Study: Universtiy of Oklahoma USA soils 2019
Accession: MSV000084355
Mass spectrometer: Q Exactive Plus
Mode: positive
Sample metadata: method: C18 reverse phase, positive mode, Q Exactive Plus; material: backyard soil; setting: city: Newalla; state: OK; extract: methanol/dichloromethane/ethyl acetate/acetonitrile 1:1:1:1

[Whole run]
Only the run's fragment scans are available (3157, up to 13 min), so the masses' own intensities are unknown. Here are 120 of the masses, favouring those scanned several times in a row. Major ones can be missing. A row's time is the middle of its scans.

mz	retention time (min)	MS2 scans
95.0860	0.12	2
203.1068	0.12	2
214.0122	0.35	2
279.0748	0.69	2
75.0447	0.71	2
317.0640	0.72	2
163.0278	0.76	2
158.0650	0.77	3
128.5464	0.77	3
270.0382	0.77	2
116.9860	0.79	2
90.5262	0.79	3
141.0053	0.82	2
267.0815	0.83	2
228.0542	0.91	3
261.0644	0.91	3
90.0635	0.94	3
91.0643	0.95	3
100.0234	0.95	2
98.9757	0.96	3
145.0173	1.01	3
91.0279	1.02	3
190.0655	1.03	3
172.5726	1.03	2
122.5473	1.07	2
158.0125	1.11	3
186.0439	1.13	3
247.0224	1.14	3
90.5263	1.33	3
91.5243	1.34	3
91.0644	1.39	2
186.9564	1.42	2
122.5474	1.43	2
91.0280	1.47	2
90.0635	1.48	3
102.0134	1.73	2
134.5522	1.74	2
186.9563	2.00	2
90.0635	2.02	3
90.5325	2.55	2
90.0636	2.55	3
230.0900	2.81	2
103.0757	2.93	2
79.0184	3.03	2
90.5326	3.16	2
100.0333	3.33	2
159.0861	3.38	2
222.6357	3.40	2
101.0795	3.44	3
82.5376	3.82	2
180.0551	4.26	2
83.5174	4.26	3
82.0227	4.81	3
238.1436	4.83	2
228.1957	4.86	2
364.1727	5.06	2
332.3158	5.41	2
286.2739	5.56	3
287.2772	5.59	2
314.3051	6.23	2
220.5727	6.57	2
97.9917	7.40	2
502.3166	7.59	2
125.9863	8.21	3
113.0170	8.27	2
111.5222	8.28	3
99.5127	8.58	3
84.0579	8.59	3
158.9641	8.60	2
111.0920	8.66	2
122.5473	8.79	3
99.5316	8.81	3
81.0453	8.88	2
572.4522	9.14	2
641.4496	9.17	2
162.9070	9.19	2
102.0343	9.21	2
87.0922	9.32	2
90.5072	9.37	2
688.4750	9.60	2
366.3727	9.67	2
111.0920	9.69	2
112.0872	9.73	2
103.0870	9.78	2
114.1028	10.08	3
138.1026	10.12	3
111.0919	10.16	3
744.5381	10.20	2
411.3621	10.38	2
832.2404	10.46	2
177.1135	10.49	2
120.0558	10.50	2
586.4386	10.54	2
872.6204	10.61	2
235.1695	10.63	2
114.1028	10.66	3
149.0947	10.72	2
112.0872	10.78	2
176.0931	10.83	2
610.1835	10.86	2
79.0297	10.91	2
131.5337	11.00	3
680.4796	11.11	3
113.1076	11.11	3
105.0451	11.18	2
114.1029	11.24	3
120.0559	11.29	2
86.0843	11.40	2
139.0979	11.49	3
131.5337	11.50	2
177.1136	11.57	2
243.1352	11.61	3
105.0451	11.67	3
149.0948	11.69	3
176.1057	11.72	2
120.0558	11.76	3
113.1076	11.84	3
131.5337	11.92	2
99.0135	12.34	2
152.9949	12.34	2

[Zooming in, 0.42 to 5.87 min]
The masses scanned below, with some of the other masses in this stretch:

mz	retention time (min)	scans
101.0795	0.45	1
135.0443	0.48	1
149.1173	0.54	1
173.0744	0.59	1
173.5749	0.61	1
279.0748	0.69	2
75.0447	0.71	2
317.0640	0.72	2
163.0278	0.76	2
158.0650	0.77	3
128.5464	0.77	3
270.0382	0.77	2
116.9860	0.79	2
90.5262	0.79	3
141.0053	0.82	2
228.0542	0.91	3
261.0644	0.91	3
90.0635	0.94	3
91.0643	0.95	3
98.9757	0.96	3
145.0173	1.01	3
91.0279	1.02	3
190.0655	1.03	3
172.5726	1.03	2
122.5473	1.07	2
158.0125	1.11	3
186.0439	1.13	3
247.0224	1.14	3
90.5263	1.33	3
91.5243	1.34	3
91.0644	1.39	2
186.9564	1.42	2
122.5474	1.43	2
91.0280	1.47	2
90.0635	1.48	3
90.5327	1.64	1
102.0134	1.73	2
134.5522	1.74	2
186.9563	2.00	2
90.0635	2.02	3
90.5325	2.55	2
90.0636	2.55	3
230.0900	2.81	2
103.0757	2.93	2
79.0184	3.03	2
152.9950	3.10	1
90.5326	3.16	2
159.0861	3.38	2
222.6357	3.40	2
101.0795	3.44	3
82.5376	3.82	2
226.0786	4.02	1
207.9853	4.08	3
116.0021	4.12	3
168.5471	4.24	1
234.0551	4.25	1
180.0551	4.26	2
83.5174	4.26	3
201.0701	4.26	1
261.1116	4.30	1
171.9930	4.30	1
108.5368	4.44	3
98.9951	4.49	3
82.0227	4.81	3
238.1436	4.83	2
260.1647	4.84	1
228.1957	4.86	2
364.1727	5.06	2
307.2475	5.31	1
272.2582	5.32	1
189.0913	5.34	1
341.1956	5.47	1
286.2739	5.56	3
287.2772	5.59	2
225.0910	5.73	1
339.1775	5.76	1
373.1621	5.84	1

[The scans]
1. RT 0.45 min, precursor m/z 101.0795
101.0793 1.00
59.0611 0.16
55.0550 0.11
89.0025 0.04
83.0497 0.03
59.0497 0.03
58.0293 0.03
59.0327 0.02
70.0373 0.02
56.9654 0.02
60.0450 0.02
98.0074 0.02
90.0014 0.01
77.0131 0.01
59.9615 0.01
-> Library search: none. Formula: undetermined. Precursor loses CH5N to 70.0373, C3H6 to 59.0327.

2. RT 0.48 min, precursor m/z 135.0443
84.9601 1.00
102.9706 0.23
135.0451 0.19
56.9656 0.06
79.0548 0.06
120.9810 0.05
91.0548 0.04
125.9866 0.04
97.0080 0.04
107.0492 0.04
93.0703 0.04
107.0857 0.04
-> Probably not a sample metabolite as such: calcium adduct ion, CaC2H11N2O2+. (p = 0.84)

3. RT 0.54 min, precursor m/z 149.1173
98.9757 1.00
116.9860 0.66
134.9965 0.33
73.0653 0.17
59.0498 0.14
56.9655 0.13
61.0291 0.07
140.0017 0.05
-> C7H17O3+; most likely C7H16O3 as [M+H]+. No structure assigned. Some main peaks are unassigned, so the spectrum may be mixed.

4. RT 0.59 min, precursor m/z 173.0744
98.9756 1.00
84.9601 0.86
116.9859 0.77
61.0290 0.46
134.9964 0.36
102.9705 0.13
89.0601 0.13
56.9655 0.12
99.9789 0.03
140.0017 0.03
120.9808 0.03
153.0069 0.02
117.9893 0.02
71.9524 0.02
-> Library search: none. Formula: undetermined.

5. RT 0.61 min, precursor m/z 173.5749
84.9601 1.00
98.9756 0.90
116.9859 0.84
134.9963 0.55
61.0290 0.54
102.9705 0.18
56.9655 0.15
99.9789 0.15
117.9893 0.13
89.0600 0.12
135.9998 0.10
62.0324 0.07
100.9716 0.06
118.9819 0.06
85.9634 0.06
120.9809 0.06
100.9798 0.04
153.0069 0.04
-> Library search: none. Formula: undetermined.

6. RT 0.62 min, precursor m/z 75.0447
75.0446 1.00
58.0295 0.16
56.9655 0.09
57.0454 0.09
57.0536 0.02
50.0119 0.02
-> The ion is C3H7O2+. A better scan would help confirm this.

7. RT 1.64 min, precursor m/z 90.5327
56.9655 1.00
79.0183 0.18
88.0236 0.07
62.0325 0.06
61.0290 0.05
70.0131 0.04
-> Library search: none. Formula: undetermined.

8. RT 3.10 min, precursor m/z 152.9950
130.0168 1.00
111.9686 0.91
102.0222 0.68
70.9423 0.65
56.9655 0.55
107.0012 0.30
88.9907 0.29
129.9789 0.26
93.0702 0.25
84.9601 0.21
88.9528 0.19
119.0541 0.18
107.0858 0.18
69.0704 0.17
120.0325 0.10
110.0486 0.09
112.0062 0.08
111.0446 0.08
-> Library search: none. Formula: undetermined.

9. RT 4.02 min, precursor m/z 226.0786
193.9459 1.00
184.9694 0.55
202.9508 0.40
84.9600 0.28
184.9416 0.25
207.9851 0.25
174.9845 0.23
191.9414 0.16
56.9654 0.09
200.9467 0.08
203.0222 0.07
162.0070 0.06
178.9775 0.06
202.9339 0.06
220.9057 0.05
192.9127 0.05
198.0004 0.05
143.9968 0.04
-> Reads as inorganic or metal-containing ion. (p = 0.80)

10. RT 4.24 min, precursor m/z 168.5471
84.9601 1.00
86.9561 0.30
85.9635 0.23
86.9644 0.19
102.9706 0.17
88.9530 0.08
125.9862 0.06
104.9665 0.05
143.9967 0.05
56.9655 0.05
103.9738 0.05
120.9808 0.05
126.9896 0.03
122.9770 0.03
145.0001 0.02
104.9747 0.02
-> Reads as inorganic or metal-containing ion. (p = 0.80)

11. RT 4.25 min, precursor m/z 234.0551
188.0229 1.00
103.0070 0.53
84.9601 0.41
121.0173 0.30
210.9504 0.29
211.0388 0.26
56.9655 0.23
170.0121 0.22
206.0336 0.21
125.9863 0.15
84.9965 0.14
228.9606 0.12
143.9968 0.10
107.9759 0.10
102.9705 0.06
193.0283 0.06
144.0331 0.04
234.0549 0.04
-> Probably not a sample metabolite as such: calcium adduct ion, CaC9H12N3O2+. (p = 0.63)

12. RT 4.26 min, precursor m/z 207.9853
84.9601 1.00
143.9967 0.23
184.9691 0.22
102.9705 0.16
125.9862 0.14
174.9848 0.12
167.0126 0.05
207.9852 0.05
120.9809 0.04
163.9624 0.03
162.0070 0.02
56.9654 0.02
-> Reads as inorganic or metal-containing ion. (p = 0.80)

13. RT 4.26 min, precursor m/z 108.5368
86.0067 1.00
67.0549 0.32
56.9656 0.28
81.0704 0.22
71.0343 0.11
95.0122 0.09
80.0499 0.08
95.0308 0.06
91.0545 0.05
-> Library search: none. Formula: undetermined.

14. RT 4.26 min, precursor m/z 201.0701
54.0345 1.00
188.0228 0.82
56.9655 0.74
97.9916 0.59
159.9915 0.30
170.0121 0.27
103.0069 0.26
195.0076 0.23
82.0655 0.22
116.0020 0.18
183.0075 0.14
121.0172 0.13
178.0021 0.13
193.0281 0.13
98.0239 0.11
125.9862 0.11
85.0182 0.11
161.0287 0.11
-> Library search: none. Formula: undetermined. Fragments with one fitting formula: 98.0239 C4H4NO2+, 82.0655 C5H8N+, 54.0345 C3H4N+.

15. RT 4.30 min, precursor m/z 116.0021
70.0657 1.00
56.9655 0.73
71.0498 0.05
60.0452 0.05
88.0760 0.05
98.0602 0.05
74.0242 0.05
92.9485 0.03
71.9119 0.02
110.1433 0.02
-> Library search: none. Formula: undetermined.

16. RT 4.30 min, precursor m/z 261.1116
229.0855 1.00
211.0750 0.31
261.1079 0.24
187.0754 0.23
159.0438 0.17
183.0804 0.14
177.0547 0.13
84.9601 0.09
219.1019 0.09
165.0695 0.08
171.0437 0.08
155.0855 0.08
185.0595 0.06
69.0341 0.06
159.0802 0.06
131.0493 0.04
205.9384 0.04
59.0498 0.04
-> C15H17O4+; most likely C15H16O4 as [M+H]+. No structure assigned. (p = 0.99).
Chance of each structure for C15H16O4 [M+H]+: COC(=O)C=Cc1ccc2c(c1)C1OC1C(C)(C)O2 (in silico): 0.13 | other: 0.87
Annotated peaks: 69.0341 C4H5O+ | 131.0493 C9H7O+ | 155.0855 C12H11+ | 159.0438 C10H7O2+ | 159.0802 C11H11O+ | 165.0695 C13H9+ | 171.0437 C11H7O2+ loss of C4H10O2 | 177.0547 C10H9O3+ loss of C5H8O | 183.0804 C13H11O+ loss of C2H6O3 | 185.0595 C12H9O2+ loss of C3H8O2 | 187.0754 C12H11O2+ loss of C3H6O2 | 211.0750 C14H11O2+ | 219.1019 C13H15O3+ loss of C2H2O | 229.0855 C14H13O3+ loss of CH4O

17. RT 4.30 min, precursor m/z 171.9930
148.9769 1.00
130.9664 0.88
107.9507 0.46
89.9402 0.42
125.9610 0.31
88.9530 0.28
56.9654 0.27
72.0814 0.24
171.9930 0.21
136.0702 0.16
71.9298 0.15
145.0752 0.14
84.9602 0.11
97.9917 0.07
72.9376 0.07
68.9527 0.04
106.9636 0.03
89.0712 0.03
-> Reads as inorganic or metal-containing ion. (p = 0.80)

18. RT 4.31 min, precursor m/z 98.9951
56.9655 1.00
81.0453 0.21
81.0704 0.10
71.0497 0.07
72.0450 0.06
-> Reads as inorganic or metal-containing ion. A better scan would help confirm this. (p = 0.76)

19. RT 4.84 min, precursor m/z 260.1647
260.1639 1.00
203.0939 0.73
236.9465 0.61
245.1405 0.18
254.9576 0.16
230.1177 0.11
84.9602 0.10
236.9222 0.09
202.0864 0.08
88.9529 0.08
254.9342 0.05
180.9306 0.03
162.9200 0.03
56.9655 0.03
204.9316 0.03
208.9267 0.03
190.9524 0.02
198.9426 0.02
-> Best ion formula, uncertain: C16H22NO2+. (p = 0.86).
Chance of each structure for C16H21NO2 [M+H]+: 8-methoxy-1-methyl-2-pentylquinolin-4-one, CCCCCc1cc(=O)c2cccc(OC)c2n1C: 0.13 | 7-methoxy-2-methyl-3-pentyl-1H-quinolin-4-one, CCCCCc1c(C)[nH]c2cc(OC)ccc2c1=O: 0.07 | 6-methoxy-7-methyl-2-[(2R)-2-methylbutyl]-1H-quinolin-4-one, CCC(C)Cc1cc(=O)c2cc(OC)c(C)cc2[nH]1: 0.05 | other: 0.75
Annotated peaks: 202.0864 C12H12NO2+ loss of C4H10 | 203.0939 C12H13NO2+• | 230.1177 C14H16NO2+ loss of C2H6 | 245.1405 C15H19NO2+• | 260.1639 precursor

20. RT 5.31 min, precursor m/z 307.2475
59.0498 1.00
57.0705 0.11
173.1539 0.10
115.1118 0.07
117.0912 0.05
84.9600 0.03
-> C16H35O5+; most likely C16H34O5 as [M+H]+. No structure assigned. (p = 0.99). Class: Organooxygen compounds.
Annotated peaks: 57.0705 C4H9+ | 59.0498 C3H7O+ | 115.1118 C7H15O+ | 117.0912 C6H13O2+ | 173.1539 C10H21O2+

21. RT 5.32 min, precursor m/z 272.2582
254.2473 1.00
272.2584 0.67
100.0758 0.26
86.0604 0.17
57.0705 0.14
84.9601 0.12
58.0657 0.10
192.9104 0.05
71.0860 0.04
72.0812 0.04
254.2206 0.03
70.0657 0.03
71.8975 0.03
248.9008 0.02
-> The ion is C16H34NO2+. (p = 1.00).
Annotated peaks: 57.0705 C4H9+ | 58.0657 C3H8N+ | 71.0860 C5H11+ | 86.0604 C4H8NO+ | 100.0758 C5H10NO+ | 254.2473 C16H32NO+ loss of H2O | 272.2584 precursor

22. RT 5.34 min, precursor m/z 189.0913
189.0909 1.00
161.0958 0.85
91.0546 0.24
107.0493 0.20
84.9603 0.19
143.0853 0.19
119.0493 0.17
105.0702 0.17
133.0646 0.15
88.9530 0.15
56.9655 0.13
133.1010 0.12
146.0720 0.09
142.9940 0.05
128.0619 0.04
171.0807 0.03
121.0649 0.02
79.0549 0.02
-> The ion is C12H13O2+. (p = 0.99).
Annotated peaks: 91.0546 C7H7+ loss of C5H6O2 | 105.0702 C8H9+ loss of C4H4O2 | 107.0493 C7H7O+ loss of C5H6O | 119.0493 C8H7O+ loss of C4H6O | 133.0646 C9H9O+ loss of C3H4O | 133.1010 C10H13+ loss of C2O2 | 143.0853 C11H11+ loss of CH2O2 | 146.0720 C10H10O+• | 161.0958 C11H13O+ loss of CO | 189.0909 precursor

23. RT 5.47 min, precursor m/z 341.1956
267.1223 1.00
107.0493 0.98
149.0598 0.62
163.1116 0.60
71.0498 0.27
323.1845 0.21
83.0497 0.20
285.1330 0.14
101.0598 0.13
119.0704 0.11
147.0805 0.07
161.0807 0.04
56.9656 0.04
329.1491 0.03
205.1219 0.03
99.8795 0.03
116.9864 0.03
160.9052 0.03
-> The ion is C18H29O6+. (p = 1.00).
Annotated peaks: 71.0498 C4H7O+ | 83.0497 C5H7O+ | 101.0598 C5H9O2+ | 107.0493 C7H7O+ | 119.0704 C5H11O3+ | 147.0805 C10H11O+ | 149.0598 C9H9O2+ | 163.1116 C11H15O+ | 267.1223 C14H19O5+ loss of C4H10O | 285.1330 C14H21O6+ loss of C4H8 | 323.1845 C18H27O5+ loss of H2O

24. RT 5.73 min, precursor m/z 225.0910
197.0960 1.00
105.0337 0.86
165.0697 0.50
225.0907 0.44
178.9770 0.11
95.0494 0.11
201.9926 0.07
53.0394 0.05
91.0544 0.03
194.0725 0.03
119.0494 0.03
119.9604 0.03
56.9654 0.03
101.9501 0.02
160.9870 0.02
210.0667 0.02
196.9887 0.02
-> The ion is C15H13O2+. (p = 1.00).
Annotated peaks: 53.0394 C4H5+ | 95.0494 C6H7O+ | 105.0337 C7H5O+ | 165.0697 C13H9+ loss of C2H4O2 | 197.0960 C14H13O+ loss of CO | 225.0907 precursor

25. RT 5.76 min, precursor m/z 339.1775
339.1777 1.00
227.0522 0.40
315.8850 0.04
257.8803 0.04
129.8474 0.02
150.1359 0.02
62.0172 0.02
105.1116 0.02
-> Best ion formula, uncertain: C16H28NaO6+. (p = 0.74).
Annotated peaks: 227.0522 C8H12NaO6+ | 339.1777 precursor

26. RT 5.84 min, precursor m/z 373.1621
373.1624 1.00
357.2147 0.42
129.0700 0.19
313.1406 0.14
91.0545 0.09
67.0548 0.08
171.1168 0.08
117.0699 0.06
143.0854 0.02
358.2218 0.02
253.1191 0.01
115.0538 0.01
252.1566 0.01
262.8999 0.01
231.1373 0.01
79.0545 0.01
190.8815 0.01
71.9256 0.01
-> C19H26NaO6+; most likely C19H26O6 as [M+Na]+. No structure assigned. (p = 0.95).
Annotated peaks: 67.0548 C5H7+ | 91.0545 C7H7+ | 117.0699 C9H9+ | 129.0700 C10H9+ | 143.0854 C11H11+ | 171.1168 C13H15+ | 313.1406 C17H22NaO4+ loss of C2H4O2 | 373.1624 precursor

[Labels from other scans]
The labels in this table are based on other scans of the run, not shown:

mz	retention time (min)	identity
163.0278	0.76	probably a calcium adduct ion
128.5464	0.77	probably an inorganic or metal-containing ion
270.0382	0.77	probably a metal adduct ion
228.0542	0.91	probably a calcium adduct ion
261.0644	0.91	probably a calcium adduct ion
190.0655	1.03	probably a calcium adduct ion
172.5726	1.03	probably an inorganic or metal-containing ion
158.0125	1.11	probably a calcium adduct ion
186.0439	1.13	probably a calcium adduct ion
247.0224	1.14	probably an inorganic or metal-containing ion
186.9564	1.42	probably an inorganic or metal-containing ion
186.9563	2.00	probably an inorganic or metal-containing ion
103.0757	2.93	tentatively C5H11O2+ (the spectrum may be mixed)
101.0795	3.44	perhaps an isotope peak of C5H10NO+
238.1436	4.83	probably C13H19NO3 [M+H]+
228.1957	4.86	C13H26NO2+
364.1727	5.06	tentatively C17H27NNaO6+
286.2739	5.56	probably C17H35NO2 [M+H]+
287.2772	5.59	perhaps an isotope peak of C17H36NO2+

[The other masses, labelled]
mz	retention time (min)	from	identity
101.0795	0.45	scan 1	unlabelled
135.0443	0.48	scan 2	probably a calcium adduct ion
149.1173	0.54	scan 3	probably C7H16O3 [M+H]+ (the spectrum may be mixed)
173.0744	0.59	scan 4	unlabelled
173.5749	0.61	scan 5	unlabelled
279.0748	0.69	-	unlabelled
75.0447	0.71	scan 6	probably C3H7O2+
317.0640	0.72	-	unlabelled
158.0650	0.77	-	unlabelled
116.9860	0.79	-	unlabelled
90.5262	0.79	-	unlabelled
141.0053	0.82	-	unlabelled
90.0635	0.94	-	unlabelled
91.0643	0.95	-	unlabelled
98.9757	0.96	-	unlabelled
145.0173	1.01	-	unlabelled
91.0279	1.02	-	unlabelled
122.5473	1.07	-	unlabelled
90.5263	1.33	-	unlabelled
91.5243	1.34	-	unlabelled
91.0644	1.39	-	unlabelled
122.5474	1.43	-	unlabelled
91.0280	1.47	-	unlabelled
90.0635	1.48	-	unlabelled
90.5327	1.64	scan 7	unlabelled
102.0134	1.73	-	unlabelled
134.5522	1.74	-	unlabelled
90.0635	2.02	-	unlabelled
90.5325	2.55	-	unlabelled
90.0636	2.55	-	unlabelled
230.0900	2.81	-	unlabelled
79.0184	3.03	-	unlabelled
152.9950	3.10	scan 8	unlabelled
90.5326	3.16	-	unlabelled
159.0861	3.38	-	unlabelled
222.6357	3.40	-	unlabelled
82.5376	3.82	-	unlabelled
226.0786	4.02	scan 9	probably an inorganic or metal-containing ion
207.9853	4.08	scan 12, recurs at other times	probably an inorganic or metal-containing ion (perhaps background, or a peak's tail)
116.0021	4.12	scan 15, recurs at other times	unlabelled (perhaps background, or a peak's tail)
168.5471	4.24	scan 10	probably an inorganic or metal-containing ion
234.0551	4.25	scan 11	probably a calcium adduct ion
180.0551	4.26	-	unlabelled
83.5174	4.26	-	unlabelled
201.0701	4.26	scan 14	unlabelled
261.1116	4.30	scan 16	probably C15H16O4 [M+H]+
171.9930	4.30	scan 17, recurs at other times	probably an inorganic or metal-containing ion (perhaps background, or a peak's tail)
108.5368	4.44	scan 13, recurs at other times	unlabelled (perhaps background, or a peak's tail)
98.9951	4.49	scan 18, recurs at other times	probably an inorganic or metal-containing ion (perhaps background, or a peak's tail)
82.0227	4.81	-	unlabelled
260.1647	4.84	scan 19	tentatively C16H22NO2+
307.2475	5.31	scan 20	probably C16H34O5 [M+H]+
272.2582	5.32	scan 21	C16H34NO2+
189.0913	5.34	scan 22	C12H13O2+
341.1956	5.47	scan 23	C18H29O6+
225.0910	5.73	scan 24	C15H13O2+
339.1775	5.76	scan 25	tentatively C16H28NaO6+
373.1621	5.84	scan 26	probably C19H26O6 [M+Na]+